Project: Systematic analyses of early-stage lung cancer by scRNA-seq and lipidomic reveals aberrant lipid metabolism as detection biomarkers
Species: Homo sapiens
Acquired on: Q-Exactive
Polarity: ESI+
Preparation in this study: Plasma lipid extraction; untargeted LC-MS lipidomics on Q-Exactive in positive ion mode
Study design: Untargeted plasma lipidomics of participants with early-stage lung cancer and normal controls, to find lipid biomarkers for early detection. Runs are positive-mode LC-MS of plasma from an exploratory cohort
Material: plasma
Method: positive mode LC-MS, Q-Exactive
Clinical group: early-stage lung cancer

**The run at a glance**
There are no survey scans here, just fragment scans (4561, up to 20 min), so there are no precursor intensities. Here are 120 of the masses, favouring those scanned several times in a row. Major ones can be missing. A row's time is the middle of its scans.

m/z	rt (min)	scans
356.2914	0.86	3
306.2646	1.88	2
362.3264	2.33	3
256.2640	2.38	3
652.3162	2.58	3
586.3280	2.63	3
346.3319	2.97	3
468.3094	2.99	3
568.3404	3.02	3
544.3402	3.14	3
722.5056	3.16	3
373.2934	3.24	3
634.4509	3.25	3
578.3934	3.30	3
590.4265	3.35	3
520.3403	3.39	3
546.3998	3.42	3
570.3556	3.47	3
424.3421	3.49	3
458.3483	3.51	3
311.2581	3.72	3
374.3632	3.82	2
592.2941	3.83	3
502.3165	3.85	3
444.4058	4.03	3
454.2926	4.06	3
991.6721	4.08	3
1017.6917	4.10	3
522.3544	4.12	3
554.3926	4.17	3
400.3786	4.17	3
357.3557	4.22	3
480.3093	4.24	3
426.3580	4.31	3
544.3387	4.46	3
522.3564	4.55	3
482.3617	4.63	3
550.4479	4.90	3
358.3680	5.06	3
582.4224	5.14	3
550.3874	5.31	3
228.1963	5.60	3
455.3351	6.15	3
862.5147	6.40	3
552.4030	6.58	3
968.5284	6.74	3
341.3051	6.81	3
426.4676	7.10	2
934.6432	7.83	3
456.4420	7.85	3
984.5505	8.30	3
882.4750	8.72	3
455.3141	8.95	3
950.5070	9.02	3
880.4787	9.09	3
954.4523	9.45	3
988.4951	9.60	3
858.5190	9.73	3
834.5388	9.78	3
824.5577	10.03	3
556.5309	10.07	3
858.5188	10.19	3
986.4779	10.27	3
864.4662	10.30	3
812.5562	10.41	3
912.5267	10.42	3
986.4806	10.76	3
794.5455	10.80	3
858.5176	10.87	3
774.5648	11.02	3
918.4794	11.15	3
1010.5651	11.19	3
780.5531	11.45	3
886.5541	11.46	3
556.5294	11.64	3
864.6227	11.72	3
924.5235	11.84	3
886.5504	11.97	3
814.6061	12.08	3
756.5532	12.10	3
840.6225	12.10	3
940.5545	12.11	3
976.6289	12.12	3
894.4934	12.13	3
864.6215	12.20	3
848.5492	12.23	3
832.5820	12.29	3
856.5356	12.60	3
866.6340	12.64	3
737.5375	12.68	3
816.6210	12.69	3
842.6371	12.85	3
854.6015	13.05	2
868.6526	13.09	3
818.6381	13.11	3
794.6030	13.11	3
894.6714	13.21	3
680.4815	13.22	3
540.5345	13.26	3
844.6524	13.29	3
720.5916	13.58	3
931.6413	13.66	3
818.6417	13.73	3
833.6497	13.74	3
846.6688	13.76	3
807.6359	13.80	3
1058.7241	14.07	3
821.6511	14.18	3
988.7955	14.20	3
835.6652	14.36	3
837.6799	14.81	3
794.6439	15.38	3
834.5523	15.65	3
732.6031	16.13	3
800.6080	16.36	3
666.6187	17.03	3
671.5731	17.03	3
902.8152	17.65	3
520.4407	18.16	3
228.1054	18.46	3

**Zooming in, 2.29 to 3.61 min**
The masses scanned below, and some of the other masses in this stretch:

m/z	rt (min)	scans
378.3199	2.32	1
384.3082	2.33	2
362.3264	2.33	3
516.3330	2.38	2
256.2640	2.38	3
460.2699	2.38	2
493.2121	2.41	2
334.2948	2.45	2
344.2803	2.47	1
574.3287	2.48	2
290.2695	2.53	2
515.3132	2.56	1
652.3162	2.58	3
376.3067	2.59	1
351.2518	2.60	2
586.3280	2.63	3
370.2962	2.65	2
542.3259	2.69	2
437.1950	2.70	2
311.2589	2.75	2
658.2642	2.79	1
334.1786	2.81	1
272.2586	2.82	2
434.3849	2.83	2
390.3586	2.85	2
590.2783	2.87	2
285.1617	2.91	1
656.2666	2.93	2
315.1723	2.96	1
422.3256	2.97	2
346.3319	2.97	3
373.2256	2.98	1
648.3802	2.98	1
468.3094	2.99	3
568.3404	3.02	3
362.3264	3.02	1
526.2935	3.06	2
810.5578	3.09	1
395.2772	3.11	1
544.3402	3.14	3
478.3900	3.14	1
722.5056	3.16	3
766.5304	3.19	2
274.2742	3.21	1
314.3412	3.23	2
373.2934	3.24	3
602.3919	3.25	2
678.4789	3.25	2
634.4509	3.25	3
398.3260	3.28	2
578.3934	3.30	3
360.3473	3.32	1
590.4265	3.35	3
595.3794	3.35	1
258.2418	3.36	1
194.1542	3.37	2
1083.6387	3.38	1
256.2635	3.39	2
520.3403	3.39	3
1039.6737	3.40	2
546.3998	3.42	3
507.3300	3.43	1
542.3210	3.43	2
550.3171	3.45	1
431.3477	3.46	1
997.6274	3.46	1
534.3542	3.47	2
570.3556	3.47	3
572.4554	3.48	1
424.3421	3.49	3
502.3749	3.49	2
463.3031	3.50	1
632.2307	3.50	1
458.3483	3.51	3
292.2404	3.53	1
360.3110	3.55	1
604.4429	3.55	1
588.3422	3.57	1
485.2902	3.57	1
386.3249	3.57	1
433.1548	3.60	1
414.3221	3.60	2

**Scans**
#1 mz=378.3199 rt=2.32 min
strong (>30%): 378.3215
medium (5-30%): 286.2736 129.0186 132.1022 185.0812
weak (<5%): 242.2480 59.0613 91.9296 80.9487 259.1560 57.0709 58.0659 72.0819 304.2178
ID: C20H44NO5+; most likely C20H44NO5 as [M]+. No structure assigned. Class: Organonitrogen compounds.
Candidates for C20H44NO5 [M]+, with the chance of each: 19% CCCCCCCCCCCC[N+](CCO)(CC(O)CO)CC(O)CO (in silico); 81% none of these
Assigned peaks: 378.3215 C20H44NO5+ precursor; 286.2736 C17H36NO2+ (loss of C3H8O3); 242.2480 C15H32NO+; 132.1022 C6H14NO2+; 72.0819 C4H10N+; 58.0659 C3H8N+; 57.0709 C4H9+

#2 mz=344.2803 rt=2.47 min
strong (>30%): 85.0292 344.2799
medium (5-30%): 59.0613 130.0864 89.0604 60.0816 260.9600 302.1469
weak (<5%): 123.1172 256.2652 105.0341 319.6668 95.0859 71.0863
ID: The ion is C19H38NO4+. Class: Fatty Acyls.
Assigned peaks: 344.2799 C19H38NO4+ precursor; 256.2652 C16H34NO+ (loss of C3H4O3); 130.0864 C6H12NO2+; 123.1172 C9H15+; 105.0341 C7H5O+; 95.0859 C7H11+; 85.0292 C4H5O2+; 60.0816 C3H10N+

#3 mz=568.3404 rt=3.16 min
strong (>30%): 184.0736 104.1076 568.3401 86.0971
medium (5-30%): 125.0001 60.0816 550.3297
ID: Level 3: LPC 22:6 | C30H50NO7P | [M+H]+. Double-bond position and branching are not determined.
Assigned peaks: 568.3401 C30H51NO7P+ precursor; 550.3297 C30H49NO6P+ (loss of H2O); 184.0736 C5H15NO4P+; 125.0001 C2H6O4P+; 104.1076 C5H14NO+; 86.0971 C5H12N+; 60.0816 C3H10N+

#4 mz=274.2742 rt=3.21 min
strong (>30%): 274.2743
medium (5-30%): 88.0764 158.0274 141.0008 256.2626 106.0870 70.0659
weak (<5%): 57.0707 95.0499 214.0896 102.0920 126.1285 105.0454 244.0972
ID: The ion is C16H36NO2+.
Assigned peaks: 274.2743 C16H36NO2+ precursor; 256.2626 C16H34NO+ (loss of H2O); 57.0707 C4H9+

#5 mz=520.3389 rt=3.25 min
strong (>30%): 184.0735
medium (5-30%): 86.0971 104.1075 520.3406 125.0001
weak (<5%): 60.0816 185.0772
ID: lysophosphatidylcholine; LPC 18:2; C26H50NO7P; [M+H]+.
Assigned peaks: 520.3406 C26H51NO7P+ precursor; 184.0735 C5H15NO4P+; 125.0001 C2H6O4P+; 104.1075 C5H14NO+; 86.0971 C5H12N+

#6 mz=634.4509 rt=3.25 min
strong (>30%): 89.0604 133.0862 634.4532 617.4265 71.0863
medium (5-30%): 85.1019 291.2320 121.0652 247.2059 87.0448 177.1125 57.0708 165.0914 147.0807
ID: Putatively Nonoxynol-9 (C33H60O10, [M+NH4]+): O(CCOCCOCCOCCOCCOCCOCCOCCO)CCOc1ccc(CCCCCCCCC)cc1 Regioisomers cannot be ruled out by MS2. (Benzenoids > Phenol ethers).
Assigned peaks: 634.4532 C33H64NO10+ precursor; 617.4265 C33H61O10+ (loss of NH3); 291.2320 C19H31O2+; 247.2059 C17H27O+; 177.1125 C8H17O4+; 165.0914 C10H13O2+; 147.0807 C10H11O+; 133.0862 C6H13O3+; 121.0652 C8H9O+; 89.0604 C4H9O2+; 87.0448 C4H7O2+; 85.1019 C6H13+; 71.0863 C5H11+; 57.0708 C4H9+

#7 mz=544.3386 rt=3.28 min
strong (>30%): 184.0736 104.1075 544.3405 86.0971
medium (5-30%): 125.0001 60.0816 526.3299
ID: Level 3: LPC 20:4 | C28H50NO7P | [M+H]+. The chain is known only by its carbons and double bonds.
Assigned peaks: 544.3405 C28H51NO7P+ precursor; 526.3299 C28H49NO6P+ (loss of H2O); 184.0736 C5H15NO4P+; 125.0001 C2H6O4P+; 104.1075 C5H14NO+; 86.0971 C5H12N+; 60.0816 C3H10N+

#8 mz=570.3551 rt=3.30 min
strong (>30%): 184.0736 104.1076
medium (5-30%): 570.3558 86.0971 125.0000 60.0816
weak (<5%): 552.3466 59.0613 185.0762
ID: Fragments are those of a lysophosphatidylcholine. Mass fits LPC 22:5, C30H52NO7P, as [M+H]+.
Assigned peaks: 570.3558 C30H53NO7P+ precursor; 552.3466 C30H51NO6P+ (loss of H2O); 184.0736 C5H15NO4P+; 125.0000 C2H6O4P+; 104.1076 C5H14NO+; 86.0971 C5H12N+; 60.0816 C3H10N+

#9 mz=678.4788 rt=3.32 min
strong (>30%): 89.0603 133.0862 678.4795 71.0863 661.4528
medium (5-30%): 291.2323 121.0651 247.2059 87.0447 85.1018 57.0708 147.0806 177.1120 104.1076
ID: The ion is C35H68NO11+. Class: Phenol ethers.
Assigned peaks: 678.4795 C35H68NO11+ precursor; 661.4528 C35H65O11+ (loss of NH3); 291.2323 C19H31O2+; 247.2059 C17H27O+; 177.1120 C8H17O4+; 147.0806 C10H11O+; 133.0862 C6H13O3+; 121.0651 C8H9O+; 89.0603 C4H9O2+; 87.0447 C4H7O2+; 85.1018 C6H13+; 71.0863 C5H11+; 57.0708 C4H9+

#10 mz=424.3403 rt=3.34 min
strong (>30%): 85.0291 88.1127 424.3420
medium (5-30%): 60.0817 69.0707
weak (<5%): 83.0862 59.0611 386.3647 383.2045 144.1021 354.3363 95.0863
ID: The ion is C25H46NO4+. Class: Fatty Acyls.
Assigned peaks: 424.3420 C25H46NO4+ precursor; 144.1021 C7H14NO2+; 88.1127 C5H14N+; 85.0291 C4H5O2+; 83.0862 C6H11+; 69.0707 C5H9+; 60.0817 C3H10N+

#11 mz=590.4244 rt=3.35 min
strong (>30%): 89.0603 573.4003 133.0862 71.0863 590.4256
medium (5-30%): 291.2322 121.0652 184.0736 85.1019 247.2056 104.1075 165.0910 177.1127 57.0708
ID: The ion is C31H60NO9+.
Assigned peaks: 590.4256 C31H60NO9+ precursor; 573.4003 C31H57O9+ (loss of NH3); 291.2322 C19H31O2+; 247.2056 C17H27O+; 165.0910 C10H13O2+; 121.0652 C8H9O+; 85.1019 C6H13+; 71.0863 C5H11+; 57.0708 C4H9+

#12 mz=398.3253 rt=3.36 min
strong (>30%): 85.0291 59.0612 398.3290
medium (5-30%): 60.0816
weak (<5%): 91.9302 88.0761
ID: The ion is C23H44NO4+. Class: Fatty Acyls.
Assigned peaks: 398.3290 C23H44NO4+ precursor; 85.0291 C4H5O2+; 60.0816 C3H10N+

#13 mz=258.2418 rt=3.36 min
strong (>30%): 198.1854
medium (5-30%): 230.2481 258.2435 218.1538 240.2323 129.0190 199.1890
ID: C15H32NO2+; most likely C15H31NO2 as [M+H]+. No structure assigned.
Assigned peaks: 258.2435 C15H32NO2+ precursor; 240.2323 C15H30NO+ (loss of H2O); 230.2481 C14H32NO+ (loss of CO); 198.1854 C12H24NO+ (loss of C3H8O)

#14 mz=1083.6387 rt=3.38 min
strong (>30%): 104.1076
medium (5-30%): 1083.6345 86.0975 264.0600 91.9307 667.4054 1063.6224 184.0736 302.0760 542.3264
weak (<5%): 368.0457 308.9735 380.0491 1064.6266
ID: By mass alone: 104.1076 C5H14NO+, 86.0975 C5H12N+.

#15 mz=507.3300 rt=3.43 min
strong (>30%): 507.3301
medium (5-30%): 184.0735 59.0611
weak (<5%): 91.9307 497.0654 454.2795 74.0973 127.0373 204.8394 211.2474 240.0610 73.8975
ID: By mass alone: 74.0973 C4H12N+, 59.0611 C2H7N2+.

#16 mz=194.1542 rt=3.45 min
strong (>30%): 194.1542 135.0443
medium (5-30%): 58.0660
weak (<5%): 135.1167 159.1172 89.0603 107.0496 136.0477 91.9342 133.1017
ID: C12H20NO+; most likely C12H19NO as [M+H]+. No structure assigned.

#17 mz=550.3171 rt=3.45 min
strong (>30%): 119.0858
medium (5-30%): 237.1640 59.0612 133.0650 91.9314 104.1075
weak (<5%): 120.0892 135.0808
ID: By mass alone: 104.1075 C5H14NO+, 59.0612 C2H7N2+. Tentative formulas, best first: C34H40N5O2+, score 0.10.

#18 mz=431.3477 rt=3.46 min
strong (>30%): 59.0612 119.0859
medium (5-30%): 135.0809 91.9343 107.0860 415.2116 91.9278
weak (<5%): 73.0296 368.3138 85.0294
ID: The ion is C23H47N2O5+. Another ion of the same compound would help confirm this.
Assigned peaks: 135.0809 C9H11O+; 119.0859 C9H11+; 107.0860 C8H11+; 59.0612 C2H7N2+

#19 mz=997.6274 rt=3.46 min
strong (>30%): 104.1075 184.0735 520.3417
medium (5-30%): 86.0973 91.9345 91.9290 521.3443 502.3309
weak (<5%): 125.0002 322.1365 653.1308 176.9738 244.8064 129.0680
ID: By mass alone: 104.1075 C5H14NO+, 86.0973 C5H12N+.

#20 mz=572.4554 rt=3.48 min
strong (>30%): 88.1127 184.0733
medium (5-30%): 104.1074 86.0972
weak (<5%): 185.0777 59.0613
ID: By mass alone: 104.1074 C5H14NO+, 88.1127 C5H14N+, 86.0972 C5H12N+.

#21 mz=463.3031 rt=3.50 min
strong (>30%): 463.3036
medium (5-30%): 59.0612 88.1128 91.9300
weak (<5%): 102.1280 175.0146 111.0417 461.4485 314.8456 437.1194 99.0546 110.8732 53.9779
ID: The ion is C25H44NaO6+. Another ion of the same compound would help confirm this.

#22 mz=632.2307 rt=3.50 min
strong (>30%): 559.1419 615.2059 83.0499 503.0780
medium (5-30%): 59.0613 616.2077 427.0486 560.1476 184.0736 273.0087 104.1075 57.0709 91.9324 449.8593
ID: Precursor loses NH3 to 615.2059. By mass alone: 104.1075 C5H14NO+, 59.0613 C2H7N2+, 57.0709 C4H9+.

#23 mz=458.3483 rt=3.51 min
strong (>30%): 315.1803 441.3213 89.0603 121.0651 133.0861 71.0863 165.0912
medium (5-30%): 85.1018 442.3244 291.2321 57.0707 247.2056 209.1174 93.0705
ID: C25H48NO6+; most likely C25H44O6 as [M+NH4]+. No structure assigned. Class: Benzene and substituted derivatives.
Candidates for C25H44O6 [M+NH4]+, with the chance of each: 28% CCCCCCC(C)(C)c1ccc(OCCOCCOCCOCCOCCO)cc1; 14% CCCCCCCCCc1ccc(OCCOCCOCCOCCOCCO)cc1; 58% none of these
Assigned peaks: 441.3213 C25H45O6+ (loss of NH3); 315.1803 C16H27O6+; 247.2056 C17H27O+; 209.1174 C12H17O3+; 165.0912 C10H13O2+; 121.0651 C8H9O+; 93.0705 C7H9+; 85.1018 C6H13+; 71.0863 C5H11+; 57.0707 C4H9+

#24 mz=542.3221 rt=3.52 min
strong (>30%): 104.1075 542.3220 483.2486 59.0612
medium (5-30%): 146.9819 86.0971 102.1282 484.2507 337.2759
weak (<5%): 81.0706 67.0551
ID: This mass peaks at the same time as that of scan 5, and the two masses fit one molecule, C26H50NO7P, as [M+H]+ there and [M+Na]+ here. The ion is then C26H50NNaO7P+.
Assigned peaks: 542.3220 C26H50NNaO7P+ precursor; 483.2486 C23H41NaO7P+ (loss of C3H9N); 146.9819 C2H5NaO4P+; 104.1075 C5H14NO+; 102.1282 C6H16N+; 86.0971 C5H12N+

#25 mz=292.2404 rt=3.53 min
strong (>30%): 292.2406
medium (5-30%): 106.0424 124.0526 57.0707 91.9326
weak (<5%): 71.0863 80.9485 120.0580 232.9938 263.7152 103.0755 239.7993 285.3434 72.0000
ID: Tentative composition C16H35ClNO+.
Candidates for C16H34ClNO [M+H]+, with the chance of each: 17% CCCCCCCCCCCCN(CCO)CCCl (in silico); 83% none of these
Assigned peaks: 292.2406 C16H35ClNO+ precursor; 124.0526 C4H11ClNO+; 120.0580 C5H11ClN+; 106.0424 C4H9ClN+; 71.0863 C5H11+; 57.0707 C4H9+

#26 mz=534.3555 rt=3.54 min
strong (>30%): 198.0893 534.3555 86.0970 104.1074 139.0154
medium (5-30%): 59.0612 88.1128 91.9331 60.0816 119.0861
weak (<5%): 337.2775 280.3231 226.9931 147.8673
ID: Tentative composition C27H53NO7P+.
Candidates for C27H53NO7P [M]+, with the chance of each: 10% CCCCCC=CCC=CCCCCCCCC(=O)OCC(O)COP(=O)(OC)OCC[N+](C)(C)C (in silico); 3% CCCCCC=CCC=CCCCCCCCC(=O)OC(CO)COP(=O)(OC)OCC[N+](C)(C)C (in silico); 87% none of these
Assigned peaks: 534.3555 C27H53NO7P+ precursor; 198.0893 C6H17NO4P+; 139.0154 C3H8O4P+; 119.0861 C9H11+; 104.1074 C5H14NO+; 88.1128 C5H14N+; 86.0970 C5H12N+; 60.0816 C3H10N+

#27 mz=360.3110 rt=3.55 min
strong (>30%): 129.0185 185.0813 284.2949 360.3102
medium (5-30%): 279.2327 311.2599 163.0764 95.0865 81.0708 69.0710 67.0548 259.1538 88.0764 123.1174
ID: Tentative composition C20H42NO4+.

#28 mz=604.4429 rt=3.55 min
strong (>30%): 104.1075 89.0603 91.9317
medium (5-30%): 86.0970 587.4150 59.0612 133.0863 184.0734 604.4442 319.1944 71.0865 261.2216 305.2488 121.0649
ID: Tentative composition C32H62NO9+.
Assigned peaks: 604.4442 C32H62NO9+ precursor; 587.4150 C32H59O9+ (loss of NH3); 305.2488 C20H33O2+; 261.2216 C18H29O+; 121.0649 C8H9O+; 71.0865 C5H11+

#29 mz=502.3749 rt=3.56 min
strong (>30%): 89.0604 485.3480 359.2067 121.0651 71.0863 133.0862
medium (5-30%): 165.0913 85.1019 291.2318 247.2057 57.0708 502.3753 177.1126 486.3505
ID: C27H52NO7+; most likely C27H48O7 as [M+NH4]+. No structure assigned. Class: Benzene and substituted derivatives.
Candidates for C27H48O7 [M+NH4]+, with the chance of each: 21% CCCCCCC(C)(C)c1ccc(OCCOCCOCCOCCOCCOCCO)cc1; 14% CCCCCCCCCc1ccc(OCCOCCOCCOCCOCCOCCO)cc1; 65% none of these
Assigned peaks: 502.3753 C27H52NO7+ precursor; 485.3480 C27H49O7+ (loss of NH3); 359.2067 C18H31O7+; 247.2057 C17H27O+; 165.0913 C10H13O2+; 121.0651 C8H9O+; 85.1019 C6H13+; 71.0863 C5H11+; 57.0708 C4H9+

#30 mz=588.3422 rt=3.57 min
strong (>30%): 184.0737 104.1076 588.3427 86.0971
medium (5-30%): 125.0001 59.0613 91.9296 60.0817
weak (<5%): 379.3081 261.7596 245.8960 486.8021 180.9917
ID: By mass alone: 104.1076 C5H14NO+, 86.0971 C5H12N+, 60.0817 C3H10N+, 59.0613 C2H7N2+.

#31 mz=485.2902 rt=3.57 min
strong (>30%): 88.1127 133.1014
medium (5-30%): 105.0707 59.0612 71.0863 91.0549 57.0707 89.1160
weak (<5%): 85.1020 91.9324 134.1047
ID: Tentative composition C29H41O6+. A better scan would help confirm this. Some main peaks are unassigned, so the spectrum may be mixed.

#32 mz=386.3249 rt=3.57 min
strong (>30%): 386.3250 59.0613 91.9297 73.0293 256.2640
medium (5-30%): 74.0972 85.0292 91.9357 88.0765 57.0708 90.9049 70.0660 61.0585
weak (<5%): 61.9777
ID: Tentative composition C22H44NO4+. A better scan would help confirm this.

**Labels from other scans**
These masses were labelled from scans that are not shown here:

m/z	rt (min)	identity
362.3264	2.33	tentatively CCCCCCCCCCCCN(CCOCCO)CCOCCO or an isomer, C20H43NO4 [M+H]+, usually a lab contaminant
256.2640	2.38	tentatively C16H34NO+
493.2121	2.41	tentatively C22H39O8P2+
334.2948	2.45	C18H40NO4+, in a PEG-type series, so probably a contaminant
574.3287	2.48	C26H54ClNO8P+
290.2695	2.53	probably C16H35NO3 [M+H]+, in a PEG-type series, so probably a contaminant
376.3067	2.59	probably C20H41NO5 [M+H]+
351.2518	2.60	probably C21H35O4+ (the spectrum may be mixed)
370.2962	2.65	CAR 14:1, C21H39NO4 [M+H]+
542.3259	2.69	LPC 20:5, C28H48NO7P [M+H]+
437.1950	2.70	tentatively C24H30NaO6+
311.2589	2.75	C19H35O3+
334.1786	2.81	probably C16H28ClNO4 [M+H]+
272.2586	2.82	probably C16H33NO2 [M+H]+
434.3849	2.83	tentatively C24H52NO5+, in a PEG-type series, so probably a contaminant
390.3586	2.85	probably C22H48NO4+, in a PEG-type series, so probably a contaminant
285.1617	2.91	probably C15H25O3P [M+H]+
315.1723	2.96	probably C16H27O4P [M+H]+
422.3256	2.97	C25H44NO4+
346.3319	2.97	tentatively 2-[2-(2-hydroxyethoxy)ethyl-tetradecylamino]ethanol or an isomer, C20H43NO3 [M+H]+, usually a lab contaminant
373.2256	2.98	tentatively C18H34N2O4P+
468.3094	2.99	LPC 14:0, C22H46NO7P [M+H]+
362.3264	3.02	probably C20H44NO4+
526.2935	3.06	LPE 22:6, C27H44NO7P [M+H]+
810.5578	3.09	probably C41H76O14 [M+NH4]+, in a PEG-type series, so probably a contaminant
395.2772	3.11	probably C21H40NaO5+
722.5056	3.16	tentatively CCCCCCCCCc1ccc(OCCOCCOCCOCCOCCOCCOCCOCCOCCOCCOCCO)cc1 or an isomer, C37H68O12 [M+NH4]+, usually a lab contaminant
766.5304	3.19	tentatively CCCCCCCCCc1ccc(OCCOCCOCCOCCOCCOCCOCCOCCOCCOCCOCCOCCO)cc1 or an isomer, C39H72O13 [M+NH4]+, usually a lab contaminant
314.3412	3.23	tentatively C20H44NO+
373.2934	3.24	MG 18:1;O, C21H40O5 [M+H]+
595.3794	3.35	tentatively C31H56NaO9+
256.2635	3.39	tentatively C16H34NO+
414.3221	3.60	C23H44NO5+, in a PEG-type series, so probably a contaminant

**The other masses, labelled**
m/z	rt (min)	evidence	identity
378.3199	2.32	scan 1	probably C20H44NO5 [M]+, in a PEG-type series, so probably a contaminant
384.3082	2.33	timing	probably [M+Na]+ of the molecule that gives 362.3264 (tentatively CCCCCCCCCCCCN(CCOCCO)CCOCCO or an isomer), usually a lab contaminant
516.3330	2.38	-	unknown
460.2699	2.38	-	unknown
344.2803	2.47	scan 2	C19H38NO4+
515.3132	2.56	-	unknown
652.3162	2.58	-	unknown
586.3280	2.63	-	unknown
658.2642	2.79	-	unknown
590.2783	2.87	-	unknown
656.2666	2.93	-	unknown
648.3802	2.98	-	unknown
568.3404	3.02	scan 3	LPC 22:6, C30H50NO7P [M+H]+
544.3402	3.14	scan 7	LPC 20:4, C28H50NO7P [M+H]+
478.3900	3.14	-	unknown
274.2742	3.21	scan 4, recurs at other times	C16H36NO2+ (perhaps background, or a peak's tail)
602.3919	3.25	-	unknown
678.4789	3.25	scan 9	C35H68NO11+, in a PEG-type series, so probably a contaminant
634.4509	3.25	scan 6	putatively Nonoxynol-9, C33H60O10 [M+NH4]+, usually a lab contaminant
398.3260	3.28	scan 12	C23H44NO4+
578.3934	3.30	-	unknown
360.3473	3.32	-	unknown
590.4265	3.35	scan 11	C31H60NO9+, in a PEG-type series, so probably a contaminant
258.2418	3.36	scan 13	probably C15H31NO2 [M+H]+
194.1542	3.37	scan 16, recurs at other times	probably C12H19NO [M+H]+ (perhaps background, or a peak's tail)
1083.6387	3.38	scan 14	unknown
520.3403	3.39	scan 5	LPC 18:2, C26H50NO7P [M+H]+
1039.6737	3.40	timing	probably [2M+H]+ of the molecule that gives 520.3403 (LPC 18:2)
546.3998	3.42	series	probably an ethoxylated polymer, one of a series with steps of C2H4O
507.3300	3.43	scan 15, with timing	probably [M+Na]+ of the molecule that gives 502.3749 (C27H48O7), in a PEG-type series, so probably a contaminant
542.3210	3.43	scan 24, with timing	probably [M+Na]+ of the molecule that gives 520.3403 (LPC 18:2)
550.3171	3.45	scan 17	unknown
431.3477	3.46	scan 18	probably C23H47N2O5+
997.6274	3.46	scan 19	unknown
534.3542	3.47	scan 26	tentatively C27H53NO7P+
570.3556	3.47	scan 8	LPC 22:5, C30H52NO7P [M+H]+
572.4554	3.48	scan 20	unknown
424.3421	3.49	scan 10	C25H46NO4+
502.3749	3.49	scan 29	probably C27H48O7 [M+NH4]+, in a PEG-type series, so probably a contaminant
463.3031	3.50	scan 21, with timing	probably [M+Na]+ of the molecule that gives 458.3483 (C25H44O6), in a PEG-type series, so probably a contaminant
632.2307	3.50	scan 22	unknown
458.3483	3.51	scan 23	probably C25H44O6 [M+NH4]+, in a PEG-type series, so probably a contaminant
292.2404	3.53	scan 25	tentatively C16H35ClNO+
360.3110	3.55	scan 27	tentatively C20H42NO4+
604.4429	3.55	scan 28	tentatively C32H62NO9+
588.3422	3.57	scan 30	unknown
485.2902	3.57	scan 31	tentatively C29H41O6+ (the spectrum may be mixed)
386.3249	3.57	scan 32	tentatively C22H44NO4+
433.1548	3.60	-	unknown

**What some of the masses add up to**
- At 2.33 min, 2 masses probably come from one molecule, tentatively CCCCCCCCCCCCN(CCOCCO)CCOCCO or an isomer (C20H43NO4), usually a lab contaminant: 362.3264 [M+H]+ and 384.3082 [M+Na]+.
- At 3.39 min, 3 masses probably come from one molecule, LPC 18:2 (C26H50NO7P): 520.3403 [M+H]+, 542.3210 [M+Na]+ and 1039.6737 [2M+H]+.
- At 3.49 min, 2 masses probably come from one molecule, C27H48O7, in a PEG-type series, so probably a contaminant: 502.3749 [M+NH4]+ and 507.3300 [M+Na]+.
- At 3.51 min, 2 masses probably come from one molecule, C25H44O6, in a PEG-type series, so probably a contaminant: 458.3483 [M+NH4]+ and 463.3031 [M+Na]+.